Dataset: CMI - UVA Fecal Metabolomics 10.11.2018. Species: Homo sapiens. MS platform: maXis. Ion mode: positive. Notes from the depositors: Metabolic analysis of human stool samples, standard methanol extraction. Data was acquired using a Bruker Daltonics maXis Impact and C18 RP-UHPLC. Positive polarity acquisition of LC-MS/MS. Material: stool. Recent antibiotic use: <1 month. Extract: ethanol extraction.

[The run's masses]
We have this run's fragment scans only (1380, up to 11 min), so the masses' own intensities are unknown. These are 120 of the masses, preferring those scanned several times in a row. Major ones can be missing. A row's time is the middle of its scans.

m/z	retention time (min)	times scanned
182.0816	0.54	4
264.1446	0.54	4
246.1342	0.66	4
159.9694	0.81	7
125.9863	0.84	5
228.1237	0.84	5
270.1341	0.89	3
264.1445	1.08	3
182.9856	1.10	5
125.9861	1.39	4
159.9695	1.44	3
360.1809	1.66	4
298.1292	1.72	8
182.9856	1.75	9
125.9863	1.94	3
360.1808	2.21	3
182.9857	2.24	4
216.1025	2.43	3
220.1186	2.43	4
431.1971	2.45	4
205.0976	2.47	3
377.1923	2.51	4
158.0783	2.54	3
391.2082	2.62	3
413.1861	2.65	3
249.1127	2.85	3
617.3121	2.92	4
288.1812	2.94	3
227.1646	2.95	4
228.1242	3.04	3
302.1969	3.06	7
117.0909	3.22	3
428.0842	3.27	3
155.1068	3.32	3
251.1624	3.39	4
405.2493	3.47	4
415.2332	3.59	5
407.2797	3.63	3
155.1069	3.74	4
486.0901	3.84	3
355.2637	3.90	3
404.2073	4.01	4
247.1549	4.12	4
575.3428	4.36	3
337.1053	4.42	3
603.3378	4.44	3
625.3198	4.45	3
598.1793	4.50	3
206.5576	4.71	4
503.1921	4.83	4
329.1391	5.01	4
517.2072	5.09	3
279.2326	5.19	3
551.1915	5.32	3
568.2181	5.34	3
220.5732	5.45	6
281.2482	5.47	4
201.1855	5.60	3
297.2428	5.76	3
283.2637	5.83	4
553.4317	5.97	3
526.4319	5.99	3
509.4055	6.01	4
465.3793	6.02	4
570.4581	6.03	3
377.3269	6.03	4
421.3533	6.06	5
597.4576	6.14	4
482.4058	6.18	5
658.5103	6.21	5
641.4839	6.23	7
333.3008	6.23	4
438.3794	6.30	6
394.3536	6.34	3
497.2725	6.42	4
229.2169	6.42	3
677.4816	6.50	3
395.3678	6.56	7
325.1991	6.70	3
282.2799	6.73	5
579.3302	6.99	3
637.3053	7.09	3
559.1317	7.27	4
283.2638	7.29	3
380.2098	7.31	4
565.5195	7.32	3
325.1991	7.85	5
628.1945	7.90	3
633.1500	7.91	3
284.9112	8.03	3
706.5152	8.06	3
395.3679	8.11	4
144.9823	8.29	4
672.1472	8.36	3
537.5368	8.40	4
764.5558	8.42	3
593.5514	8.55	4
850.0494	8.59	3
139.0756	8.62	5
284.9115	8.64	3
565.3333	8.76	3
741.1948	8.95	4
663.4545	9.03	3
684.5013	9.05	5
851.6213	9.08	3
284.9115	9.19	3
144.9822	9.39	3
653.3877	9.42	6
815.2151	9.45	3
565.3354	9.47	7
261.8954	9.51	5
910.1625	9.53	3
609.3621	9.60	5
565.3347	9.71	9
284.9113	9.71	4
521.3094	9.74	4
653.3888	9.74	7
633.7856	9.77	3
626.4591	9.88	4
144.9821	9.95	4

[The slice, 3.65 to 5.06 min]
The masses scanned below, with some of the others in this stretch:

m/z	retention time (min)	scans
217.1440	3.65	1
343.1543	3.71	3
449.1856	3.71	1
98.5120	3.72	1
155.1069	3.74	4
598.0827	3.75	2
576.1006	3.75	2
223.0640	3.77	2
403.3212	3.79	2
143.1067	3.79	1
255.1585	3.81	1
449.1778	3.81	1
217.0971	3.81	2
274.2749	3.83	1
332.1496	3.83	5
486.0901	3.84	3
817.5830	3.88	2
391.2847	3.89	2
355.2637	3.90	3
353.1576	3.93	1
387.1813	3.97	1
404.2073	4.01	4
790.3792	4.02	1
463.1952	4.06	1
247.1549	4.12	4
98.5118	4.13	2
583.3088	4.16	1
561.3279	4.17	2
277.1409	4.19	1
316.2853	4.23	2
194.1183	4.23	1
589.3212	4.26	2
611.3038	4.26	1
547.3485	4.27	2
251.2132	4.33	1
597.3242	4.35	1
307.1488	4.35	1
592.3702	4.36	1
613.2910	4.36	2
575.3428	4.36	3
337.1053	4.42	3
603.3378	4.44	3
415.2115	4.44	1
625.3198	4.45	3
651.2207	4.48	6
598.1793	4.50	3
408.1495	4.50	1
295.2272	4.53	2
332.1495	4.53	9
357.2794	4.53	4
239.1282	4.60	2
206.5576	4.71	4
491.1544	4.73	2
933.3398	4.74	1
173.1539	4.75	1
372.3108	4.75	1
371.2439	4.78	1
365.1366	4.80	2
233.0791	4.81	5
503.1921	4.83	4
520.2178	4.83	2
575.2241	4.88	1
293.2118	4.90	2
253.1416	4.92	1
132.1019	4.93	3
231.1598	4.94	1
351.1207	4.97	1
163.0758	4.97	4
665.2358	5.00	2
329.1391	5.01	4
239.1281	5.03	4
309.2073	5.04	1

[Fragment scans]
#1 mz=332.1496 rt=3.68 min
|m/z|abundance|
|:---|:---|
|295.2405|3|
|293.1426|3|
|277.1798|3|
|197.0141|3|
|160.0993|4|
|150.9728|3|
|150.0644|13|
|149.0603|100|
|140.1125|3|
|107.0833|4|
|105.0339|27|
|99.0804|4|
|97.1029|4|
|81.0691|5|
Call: Composition C18H22NO5+; not identified further. A better scan would help confirm this.
Annotated peaks: 81.0691: C6H9+; 105.0339: C7H5O+; 149.0603: C9H9O2+

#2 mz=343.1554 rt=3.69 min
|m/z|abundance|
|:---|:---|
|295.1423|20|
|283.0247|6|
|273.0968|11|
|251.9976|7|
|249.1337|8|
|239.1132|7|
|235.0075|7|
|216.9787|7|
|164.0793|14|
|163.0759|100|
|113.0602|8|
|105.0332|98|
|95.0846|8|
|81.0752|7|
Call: [M+H]+ of C20H22O5; probably Di(propylene glycol) dibenzoate, CC(COCC(C)OC(=O)c1ccccc1)OC(=O)c1ccccc1 or a near isomer. Likely class: Benzene and substituted derivatives.
Ranked candidates for C20H22O5 [M+H]+: Di(propylene glycol) dibenzoate, CC(COCC(C)OC(=O)c1ccccc1)OC(=O)c1ccccc1: 0.43; 3-(2-benzoyloxypropoxy)propyl benzoate, CC(COCCCOC(=O)c1ccccc1)OC(=O)c1ccccc1: 0.13; 2-(2-benzoyloxypropoxy)propyl benzoate, CC(COC(=O)c1ccccc1)OCC(C)OC(=O)c1ccccc1: 0.11; 3-(3-benzoyloxypropoxy)propyl benzoate, O=C(OCCCOCCCOC(=O)c1ccccc1)c1ccccc1: 0.11; not listed: 0.22
Annotated peaks: 95.0846: C7H11+; 105.0332: C7H5O+; 113.0602: C6H9O2+; 163.0759: C10H11O2+

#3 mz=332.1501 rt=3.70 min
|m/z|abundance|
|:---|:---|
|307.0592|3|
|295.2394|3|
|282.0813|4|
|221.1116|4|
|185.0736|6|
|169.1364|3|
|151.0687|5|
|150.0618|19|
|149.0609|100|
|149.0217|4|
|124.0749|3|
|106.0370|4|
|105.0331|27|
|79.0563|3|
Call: Composition C18H22NO5+; not identified further. A better scan would help confirm this.

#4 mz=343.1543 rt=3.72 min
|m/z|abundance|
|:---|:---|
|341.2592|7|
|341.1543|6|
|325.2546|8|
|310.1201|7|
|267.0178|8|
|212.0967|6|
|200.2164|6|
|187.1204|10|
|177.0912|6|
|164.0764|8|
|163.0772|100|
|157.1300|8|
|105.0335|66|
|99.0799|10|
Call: Composition C20H23O5+; not identified further. Some main peaks are unassigned, so the spectrum may be mixed.

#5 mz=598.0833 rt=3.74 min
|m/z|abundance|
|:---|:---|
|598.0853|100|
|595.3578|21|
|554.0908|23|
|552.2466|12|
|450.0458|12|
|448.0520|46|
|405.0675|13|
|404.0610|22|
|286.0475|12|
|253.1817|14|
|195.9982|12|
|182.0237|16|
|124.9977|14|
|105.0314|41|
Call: Mass differences fit CO2 to 554.0908. No confident formula. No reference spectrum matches.

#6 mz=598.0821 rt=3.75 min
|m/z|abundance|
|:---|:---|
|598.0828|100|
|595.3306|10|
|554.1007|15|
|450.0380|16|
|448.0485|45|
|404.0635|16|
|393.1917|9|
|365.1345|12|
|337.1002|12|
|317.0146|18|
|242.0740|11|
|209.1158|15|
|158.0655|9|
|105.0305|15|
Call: No confident formula. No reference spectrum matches.

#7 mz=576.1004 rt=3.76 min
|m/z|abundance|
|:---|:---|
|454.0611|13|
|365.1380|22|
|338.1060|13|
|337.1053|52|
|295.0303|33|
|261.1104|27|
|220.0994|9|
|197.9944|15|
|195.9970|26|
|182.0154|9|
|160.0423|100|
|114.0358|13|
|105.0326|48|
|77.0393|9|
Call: Small ions: 77.0393 C6H5+. Formula candidates: C17H28N3O15P2+, score 0.29. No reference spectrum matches.

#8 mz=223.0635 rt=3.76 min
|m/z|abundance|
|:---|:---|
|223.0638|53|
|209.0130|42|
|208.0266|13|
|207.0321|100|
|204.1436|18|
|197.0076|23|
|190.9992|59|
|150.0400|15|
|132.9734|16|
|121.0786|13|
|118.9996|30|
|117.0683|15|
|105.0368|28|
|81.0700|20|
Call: Tentative composition C9H19S3+. A better scan would help confirm this. Some main peaks are unassigned, so the spectrum may be mixed.

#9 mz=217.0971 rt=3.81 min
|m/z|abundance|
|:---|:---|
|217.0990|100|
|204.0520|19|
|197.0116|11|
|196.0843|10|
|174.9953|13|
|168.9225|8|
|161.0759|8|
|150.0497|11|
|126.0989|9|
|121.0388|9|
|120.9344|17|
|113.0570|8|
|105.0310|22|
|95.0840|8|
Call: No confident formula. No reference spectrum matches.

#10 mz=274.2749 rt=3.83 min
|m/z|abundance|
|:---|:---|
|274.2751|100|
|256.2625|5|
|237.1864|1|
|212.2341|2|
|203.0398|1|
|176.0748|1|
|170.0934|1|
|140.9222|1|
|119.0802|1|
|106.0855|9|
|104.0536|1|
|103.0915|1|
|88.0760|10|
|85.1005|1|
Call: Likely formula C16H35NO2 ([M+H]+, ion C16H36NO2+).
Ranked candidates: Lauryldiethanolamine, CCCCCCCCCCCCN(CCO)CCO as [M+H]+: 0.26; Palmitic acid, CCCCCCCCCCCCCCCC(=O)O as [M+NH4]+: 0.06; not listed: 0.68
Annotated peaks: 85.1005: C6H13+; 88.0760: C4H10NO+; 106.0855: C4H12NO2+; 256.2625: C16H34NO+; 274.2751: C16H36NO2+ precursor

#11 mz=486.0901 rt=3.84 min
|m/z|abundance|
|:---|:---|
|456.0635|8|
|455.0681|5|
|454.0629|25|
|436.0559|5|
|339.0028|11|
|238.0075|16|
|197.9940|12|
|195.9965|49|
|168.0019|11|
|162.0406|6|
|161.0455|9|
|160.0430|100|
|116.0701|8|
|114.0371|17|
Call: Likely formula C20H21ClFN3O6S ([M+H]+, ion C20H22ClFN3O6S+).
Ranked candidates for C20H21ClFN3O6S [M+H]+: COC(=O)C(NC(=O)c1c(-c2c(F)cccc2Cl)noc1C)C1NC(C(=O)O)C(C)(C)S1: 0.49; not listed: 0.51
Annotated peaks: 114.0371: C5H8NS+; 116.0701: C5H10NO2+; 160.0430: C6H10NO2S+; 162.0406: C5H8NO5+; 339.0028: C19H9ClFOS+; 436.0559: C19H16ClFN3O4S+; 454.0629: C19H18ClFN3O5S+

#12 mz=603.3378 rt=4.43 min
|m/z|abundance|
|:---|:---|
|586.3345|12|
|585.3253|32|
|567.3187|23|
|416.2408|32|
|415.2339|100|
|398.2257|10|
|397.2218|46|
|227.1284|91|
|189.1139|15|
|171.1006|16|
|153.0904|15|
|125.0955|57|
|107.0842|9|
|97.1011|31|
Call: Tentative composition C30H51O12+.
Annotated peaks: 97.1011: C7H13+; 107.0842: C8H11+; 125.0955: C8H13O+; 153.0904: C9H13O2+; 171.1006: C9H15O3+; 227.1284: C12H19O4+; 397.2218: C21H33O7+; 415.2339: C21H35O8+; 416.2408: C21H36O8+•; 567.3187: C30H47O10+; 585.3253: C30H49O11+; 586.3345: C30H50O11+•

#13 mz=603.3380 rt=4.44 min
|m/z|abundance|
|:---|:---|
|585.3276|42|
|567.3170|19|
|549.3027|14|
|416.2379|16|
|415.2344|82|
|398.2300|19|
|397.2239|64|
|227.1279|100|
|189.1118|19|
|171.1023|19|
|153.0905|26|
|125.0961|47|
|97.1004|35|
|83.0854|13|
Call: Tentative composition C30H51O12+.
Annotated peaks: 83.0854: C6H11+; 97.1004: C7H13+; 125.0961: C8H13O+; 153.0905: C9H13O2+; 171.1023: C9H15O3+; 189.1118: C9H17O4+; 227.1279: C12H19O4+; 397.2239: C21H33O7+; 415.2344: C21H35O8+; 549.3027: C30H45O9+; 567.3170: C30H47O10+; 585.3276: C30H49O11+

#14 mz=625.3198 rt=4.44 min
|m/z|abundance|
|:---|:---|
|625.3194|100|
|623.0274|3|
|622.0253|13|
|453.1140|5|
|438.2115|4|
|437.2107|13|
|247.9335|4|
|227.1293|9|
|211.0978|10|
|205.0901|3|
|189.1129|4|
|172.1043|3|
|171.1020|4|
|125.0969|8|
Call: Tentative composition C30H50NaO12+. A better scan would help confirm this.

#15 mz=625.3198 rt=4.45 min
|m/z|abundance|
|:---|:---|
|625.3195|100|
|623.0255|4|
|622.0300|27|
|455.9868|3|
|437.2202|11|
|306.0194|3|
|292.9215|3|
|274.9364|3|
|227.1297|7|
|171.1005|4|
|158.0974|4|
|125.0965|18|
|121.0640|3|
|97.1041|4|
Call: Tentative composition C30H50NaO12+. A better scan would help confirm this.

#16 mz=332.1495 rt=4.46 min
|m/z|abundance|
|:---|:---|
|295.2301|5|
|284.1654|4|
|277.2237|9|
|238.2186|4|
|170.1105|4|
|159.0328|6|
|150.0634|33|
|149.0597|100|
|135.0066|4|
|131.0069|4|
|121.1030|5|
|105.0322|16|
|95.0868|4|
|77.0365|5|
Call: Tentative composition C18H22NO5+.
Annotated peaks: 105.0322: C7H5O+; 149.0597: C9H9O2+

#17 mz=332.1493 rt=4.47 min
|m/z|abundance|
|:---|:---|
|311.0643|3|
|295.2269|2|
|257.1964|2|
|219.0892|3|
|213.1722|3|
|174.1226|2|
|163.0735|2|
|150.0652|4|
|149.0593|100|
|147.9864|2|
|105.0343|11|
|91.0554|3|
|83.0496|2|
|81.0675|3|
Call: Composition C18H22NO5+; not identified further. A better scan would help confirm this.
Annotated peaks: 105.0343: C7H5O+; 149.0593: C9H9O2+

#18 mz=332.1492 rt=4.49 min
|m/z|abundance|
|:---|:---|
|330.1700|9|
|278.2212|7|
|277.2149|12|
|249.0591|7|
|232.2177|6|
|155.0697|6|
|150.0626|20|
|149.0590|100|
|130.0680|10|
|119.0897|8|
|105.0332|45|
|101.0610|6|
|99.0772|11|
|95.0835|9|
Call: Tentative composition C18H22NO5+.
Annotated peaks: 105.0332: C7H5O+; 149.0590: C9H9O2+; 155.0697: C8H11O3+

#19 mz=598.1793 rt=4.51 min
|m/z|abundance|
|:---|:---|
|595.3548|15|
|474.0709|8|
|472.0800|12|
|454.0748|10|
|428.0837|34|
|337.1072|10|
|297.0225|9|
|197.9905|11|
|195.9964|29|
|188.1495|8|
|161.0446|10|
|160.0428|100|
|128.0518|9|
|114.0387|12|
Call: No confident formula. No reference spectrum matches.

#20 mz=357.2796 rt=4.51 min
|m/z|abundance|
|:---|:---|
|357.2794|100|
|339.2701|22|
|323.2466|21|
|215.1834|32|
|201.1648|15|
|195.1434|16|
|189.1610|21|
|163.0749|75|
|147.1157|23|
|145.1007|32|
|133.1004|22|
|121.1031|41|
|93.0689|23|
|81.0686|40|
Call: Composition C24H37O2+; not identified further.

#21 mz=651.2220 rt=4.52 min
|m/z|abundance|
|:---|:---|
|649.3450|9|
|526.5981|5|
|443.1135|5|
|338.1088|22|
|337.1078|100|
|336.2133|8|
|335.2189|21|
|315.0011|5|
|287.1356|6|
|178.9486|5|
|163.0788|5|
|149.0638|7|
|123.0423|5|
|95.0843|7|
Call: Tentative composition C36H36NaO10+. A better scan would help confirm this.
Annotated peaks: 123.0423: C5H8NaO2+; 287.1356: C10H23O9+; 443.1135: C26H19O7+

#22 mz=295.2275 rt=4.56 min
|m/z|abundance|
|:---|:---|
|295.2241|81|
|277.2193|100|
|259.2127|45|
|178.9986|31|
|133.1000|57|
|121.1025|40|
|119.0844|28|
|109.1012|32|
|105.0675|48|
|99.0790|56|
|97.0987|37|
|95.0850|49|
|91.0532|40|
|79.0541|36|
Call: Composition C18H31O3+; not identified further.

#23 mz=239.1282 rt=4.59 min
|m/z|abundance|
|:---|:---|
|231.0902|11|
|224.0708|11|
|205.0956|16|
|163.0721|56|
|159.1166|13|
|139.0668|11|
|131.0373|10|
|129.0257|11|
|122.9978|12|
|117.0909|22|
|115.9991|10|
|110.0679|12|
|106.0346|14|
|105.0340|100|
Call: Likely formula C13H18O4 ([M+H]+, ion C13H19O4+). Some main peaks are unassigned, so the spectrum may be mixed.

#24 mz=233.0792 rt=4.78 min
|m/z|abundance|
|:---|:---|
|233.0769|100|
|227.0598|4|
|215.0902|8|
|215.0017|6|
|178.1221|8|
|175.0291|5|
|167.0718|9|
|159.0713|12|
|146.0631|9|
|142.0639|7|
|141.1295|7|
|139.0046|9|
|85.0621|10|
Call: Tentative composition C11H14NaO4+. A better scan would help confirm this.

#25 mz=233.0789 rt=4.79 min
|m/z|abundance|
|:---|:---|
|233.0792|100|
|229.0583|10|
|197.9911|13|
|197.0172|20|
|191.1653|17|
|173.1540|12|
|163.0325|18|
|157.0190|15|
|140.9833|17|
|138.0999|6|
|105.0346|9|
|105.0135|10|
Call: Tentative composition C11H14NaO4+. A better scan would help confirm this. Some main peaks are unassigned, so the spectrum may be mixed.

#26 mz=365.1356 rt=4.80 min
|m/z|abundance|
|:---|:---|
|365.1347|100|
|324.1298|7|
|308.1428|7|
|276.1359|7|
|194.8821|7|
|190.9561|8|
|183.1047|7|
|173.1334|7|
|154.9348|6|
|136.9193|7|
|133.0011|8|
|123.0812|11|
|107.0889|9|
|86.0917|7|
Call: Tentative composition C20H22NaO5+. A better scan would help confirm this.

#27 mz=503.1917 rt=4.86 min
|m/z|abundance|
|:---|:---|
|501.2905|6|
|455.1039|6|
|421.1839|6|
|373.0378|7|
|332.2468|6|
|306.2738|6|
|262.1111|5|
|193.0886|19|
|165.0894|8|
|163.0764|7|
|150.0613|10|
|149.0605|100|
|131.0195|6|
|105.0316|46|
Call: Likely formula C26H30O10 ([M+H]+, ion C26H31O10+). A better scan would help confirm this.
Ranked candidates for C26H30O10 [M+H]+: O=C(CCC(=O)OCCOCCOC(=O)c1ccccc1)OCCOCCOC(=O)c1ccccc1 (in silico): 0.20; not listed: 0.80
Annotated peaks: 149.0605: C9H9O2+; 163.0764: C10H11O2+; 421.1839: C22H29O8+

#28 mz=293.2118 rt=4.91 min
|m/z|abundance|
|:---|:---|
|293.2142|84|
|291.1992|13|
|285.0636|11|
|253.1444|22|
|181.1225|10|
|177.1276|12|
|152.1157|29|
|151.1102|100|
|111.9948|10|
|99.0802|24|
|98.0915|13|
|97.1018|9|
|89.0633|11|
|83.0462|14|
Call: Small ions: 97.1018 C7H13+. No confident formula. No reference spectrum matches.

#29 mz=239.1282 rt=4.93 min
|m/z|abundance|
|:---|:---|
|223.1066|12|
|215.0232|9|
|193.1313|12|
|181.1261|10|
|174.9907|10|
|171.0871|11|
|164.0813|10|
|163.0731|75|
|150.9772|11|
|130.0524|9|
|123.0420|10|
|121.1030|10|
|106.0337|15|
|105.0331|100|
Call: Composition C13H19O4+; not identified further. A better scan would help confirm this. Some main peaks are unassigned, so the spectrum may be mixed.

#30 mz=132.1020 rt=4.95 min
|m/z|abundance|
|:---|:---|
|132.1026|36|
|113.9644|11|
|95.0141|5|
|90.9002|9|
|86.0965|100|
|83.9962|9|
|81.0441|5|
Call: [M+H]+ of C6H13NO2; a weak lead is Leucine, CC(C)CC(N)C(=O)O or something close to it. Likely class: Carboxylic acids and derivatives.
Annotated peaks: 86.0965: C5H12N+; 132.1026: C6H14NO2+ precursor

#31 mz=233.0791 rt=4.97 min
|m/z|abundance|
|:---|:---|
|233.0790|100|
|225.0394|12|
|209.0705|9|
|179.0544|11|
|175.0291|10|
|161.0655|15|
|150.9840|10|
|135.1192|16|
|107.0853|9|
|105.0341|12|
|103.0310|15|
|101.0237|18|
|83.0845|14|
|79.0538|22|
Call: Tentative composition C11H14NaO4+. A better scan would help confirm this.

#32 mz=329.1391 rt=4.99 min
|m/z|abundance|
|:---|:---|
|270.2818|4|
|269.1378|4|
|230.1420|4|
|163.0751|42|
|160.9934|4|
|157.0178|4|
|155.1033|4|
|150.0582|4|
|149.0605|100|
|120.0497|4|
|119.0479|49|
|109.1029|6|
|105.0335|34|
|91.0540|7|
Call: Tentatively 2-(2-benzoyloxyethoxy)ethyl 4-methylbenzoate, Cc1ccc(C(=O)OCCOCCOC(=O)c2ccccc2)cc1 (C19H20O5, [M+H]+). Likely class: Benzene and substituted derivatives.
Ranked candidates for C19H20O5 [M+H]+: 2-(2-benzoyloxyethoxy)ethyl 4-methylbenzoate, Cc1ccc(C(=O)OCCOCCOC(=O)c2ccccc2)cc1: 0.58; not listed: 0.42
Annotated peaks: 91.0540: C7H7+; 105.0335: C7H5O+; 119.0479: C8H7O+; 149.0605: C9H9O2+; 163.0751: C10H11O2+

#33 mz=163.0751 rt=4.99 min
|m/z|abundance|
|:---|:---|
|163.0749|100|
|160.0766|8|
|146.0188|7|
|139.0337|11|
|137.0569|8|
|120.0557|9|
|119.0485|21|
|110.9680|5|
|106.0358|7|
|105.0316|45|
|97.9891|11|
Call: Composition C10H11O2+; not identified further. A better scan would help confirm this.

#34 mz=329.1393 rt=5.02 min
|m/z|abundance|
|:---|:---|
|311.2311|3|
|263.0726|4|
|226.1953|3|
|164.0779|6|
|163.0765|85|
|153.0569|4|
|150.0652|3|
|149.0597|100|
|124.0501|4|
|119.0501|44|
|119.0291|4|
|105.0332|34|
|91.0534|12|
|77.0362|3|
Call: Tentatively 2-(2-benzoyloxyethoxy)ethyl 4-methylbenzoate, Cc1ccc(C(=O)OCCOCCOC(=O)c2ccccc2)cc1 (C19H20O5, [M+H]+). Likely class: Benzene and substituted derivatives.
Ranked candidates for C19H20O5 [M+H]+: 2-(2-benzoyloxyethoxy)ethyl 4-methylbenzoate, Cc1ccc(C(=O)OCCOCCOC(=O)c2ccccc2)cc1: 0.59; not listed: 0.41
Annotated peaks: 91.0534: C7H7+; 105.0332: C7H5O+; 119.0501: C8H7O+; 149.0597: C9H9O2+; 163.0765: C10H11O2+

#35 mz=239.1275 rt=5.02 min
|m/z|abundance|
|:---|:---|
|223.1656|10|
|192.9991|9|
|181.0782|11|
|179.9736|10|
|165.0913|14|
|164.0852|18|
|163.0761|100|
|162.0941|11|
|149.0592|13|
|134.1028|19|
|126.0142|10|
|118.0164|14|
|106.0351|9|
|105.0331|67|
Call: Likely formula C13H18O4 ([M+H]+, ion C13H19O4+). Likely class: Benzene and substituted derivatives. A better scan would help confirm this.
Annotated peaks: 105.0331: C7H5O+; 149.0592: C9H9O2+; 163.0761: C10H11O2+; 165.0913: C10H13O2+

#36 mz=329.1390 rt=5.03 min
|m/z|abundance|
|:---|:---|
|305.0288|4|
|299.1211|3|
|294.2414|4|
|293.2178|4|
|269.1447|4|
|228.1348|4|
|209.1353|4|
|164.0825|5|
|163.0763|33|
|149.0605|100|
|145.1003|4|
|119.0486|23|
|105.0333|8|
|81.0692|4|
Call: Tentatively 2-(2-benzoyloxyethoxy)ethyl 4-methylbenzoate, Cc1ccc(C(=O)OCCOCCOC(=O)c2ccccc2)cc1 (C19H20O5, [M+H]+). Likely class: Benzene and substituted derivatives.
Ranked candidates for C19H20O5 [M+H]+: 2-(2-benzoyloxyethoxy)ethyl 4-methylbenzoate, Cc1ccc(C(=O)OCCOCCOC(=O)c2ccccc2)cc1: 0.57; not listed: 0.43
Annotated peaks: 105.0333: C7H5O+; 119.0486: C8H7O+; 149.0605: C9H9O2+; 163.0763: C10H11O2+

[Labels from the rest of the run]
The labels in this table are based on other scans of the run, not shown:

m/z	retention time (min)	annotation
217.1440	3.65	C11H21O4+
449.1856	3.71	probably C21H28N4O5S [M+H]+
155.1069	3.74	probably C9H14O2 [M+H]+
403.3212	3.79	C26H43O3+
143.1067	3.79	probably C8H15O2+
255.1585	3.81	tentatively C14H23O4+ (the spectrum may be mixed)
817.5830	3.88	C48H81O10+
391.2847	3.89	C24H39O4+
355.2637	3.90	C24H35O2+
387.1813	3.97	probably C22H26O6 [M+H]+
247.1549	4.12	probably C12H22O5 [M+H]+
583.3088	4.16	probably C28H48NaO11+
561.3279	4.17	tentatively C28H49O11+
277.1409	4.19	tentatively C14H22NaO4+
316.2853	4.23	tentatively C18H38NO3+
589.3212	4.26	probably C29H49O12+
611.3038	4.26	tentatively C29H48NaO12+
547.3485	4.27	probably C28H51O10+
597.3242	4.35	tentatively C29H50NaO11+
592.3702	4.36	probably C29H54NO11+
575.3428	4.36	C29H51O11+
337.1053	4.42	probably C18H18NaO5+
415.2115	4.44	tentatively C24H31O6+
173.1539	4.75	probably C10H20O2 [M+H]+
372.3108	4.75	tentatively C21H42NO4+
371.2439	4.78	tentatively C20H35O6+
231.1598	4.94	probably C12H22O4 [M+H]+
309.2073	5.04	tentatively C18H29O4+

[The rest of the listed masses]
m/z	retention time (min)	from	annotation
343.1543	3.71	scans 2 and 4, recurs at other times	likely Di(propylene glycol) dibenzoate or an isomer, C20H22O5 [M+H]+, usually a lab contaminant (perhaps background, or a peak's tail)
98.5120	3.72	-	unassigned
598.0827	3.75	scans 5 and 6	unassigned
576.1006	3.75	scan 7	unassigned
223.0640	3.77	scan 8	tentatively C9H19S3+ (the spectrum may be mixed)
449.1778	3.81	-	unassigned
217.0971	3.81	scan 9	unassigned
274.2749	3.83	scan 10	probably C16H35NO2 [M+H]+
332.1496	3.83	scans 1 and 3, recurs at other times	probably C18H22NO5+ (perhaps background, or a peak's tail)
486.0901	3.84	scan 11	probably C20H21ClFN3O6S [M+H]+
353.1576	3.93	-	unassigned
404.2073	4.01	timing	probably [M+NH4]+ of the molecule that gives 387.1813 (C22H26O6)
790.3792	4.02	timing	probably [2M+NH4]+ of the molecule that gives 387.1813 (C22H26O6)
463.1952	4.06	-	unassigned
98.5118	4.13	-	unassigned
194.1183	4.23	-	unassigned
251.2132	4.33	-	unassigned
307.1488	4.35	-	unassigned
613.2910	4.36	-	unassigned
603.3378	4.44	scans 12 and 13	tentatively C30H51O12+
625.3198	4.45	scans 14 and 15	tentatively C30H50NaO12+
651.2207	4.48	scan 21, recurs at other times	tentatively C36H36NaO10+ (perhaps background, or a peak's tail)
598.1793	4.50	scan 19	unassigned
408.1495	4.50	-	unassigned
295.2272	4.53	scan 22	probably C18H31O3+
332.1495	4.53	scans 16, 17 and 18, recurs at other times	tentatively C18H22NO5+ (perhaps background, or a peak's tail)
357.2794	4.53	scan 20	probably C24H37O2+
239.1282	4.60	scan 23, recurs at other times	probably C13H18O4 [M+H]+ (the spectrum may be mixed) (perhaps background, or a peak's tail)
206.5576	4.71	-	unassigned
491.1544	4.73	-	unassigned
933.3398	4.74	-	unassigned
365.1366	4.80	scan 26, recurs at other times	tentatively C20H22NaO5+ (perhaps background, or a peak's tail)
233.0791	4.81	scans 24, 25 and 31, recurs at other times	tentatively C11H14NaO4+ (perhaps background, or a peak's tail)
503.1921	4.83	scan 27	probably C26H30O10 [M+H]+
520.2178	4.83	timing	probably [M+NH4]+ of the molecule that gives 503.1921 (C26H30O10)
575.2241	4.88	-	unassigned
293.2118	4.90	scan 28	unassigned
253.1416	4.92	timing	probably [M+Na]+ of the molecule that gives 231.1598 (C12H22O4)
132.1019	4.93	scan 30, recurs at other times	tentatively Leucine or an isomer, C6H13NO2 [M+H]+ (perhaps background, or a peak's tail)
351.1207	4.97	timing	probably [M+Na]+ of the molecule that gives 329.1391 (tentatively 2-(2-benzoyloxyethoxy)ethyl 4-methylbenzoate), usually a lab contaminant
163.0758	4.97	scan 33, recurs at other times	probably C10H11O2+ (perhaps background, or a peak's tail)
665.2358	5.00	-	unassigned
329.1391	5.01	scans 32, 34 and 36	tentatively 2-(2-benzoyloxyethoxy)ethyl 4-methylbenzoate, C19H20O5 [M+H]+, usually a lab contaminant
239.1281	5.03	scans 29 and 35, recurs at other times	probably C13H18O4 [M+H]+ (perhaps background, or a peak's tail)

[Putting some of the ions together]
- At 3.97 min, 3 masses probably come from one molecule, C22H26O6: 387.1813 [M+H]+, 404.2073 [M+NH4]+ and 790.3792 [2M+NH4]+.
- At 4.83 min, 2 masses probably come from one molecule, C26H30O10: 503.1921 [M+H]+ and 520.2178 [M+NH4]+.
- At 4.94 min, 2 masses probably come from one molecule, C12H22O4: 231.1598 [M+H]+ and 253.1416 [M+Na]+.
- At 5.01 min, 2 masses probably come from one molecule, tentatively 2-(2-benzoyloxyethoxy)ethyl 4-methylbenzoate (C19H20O5), usually a lab contaminant: 329.1391 [M+H]+ and 351.1207 [M+Na]+.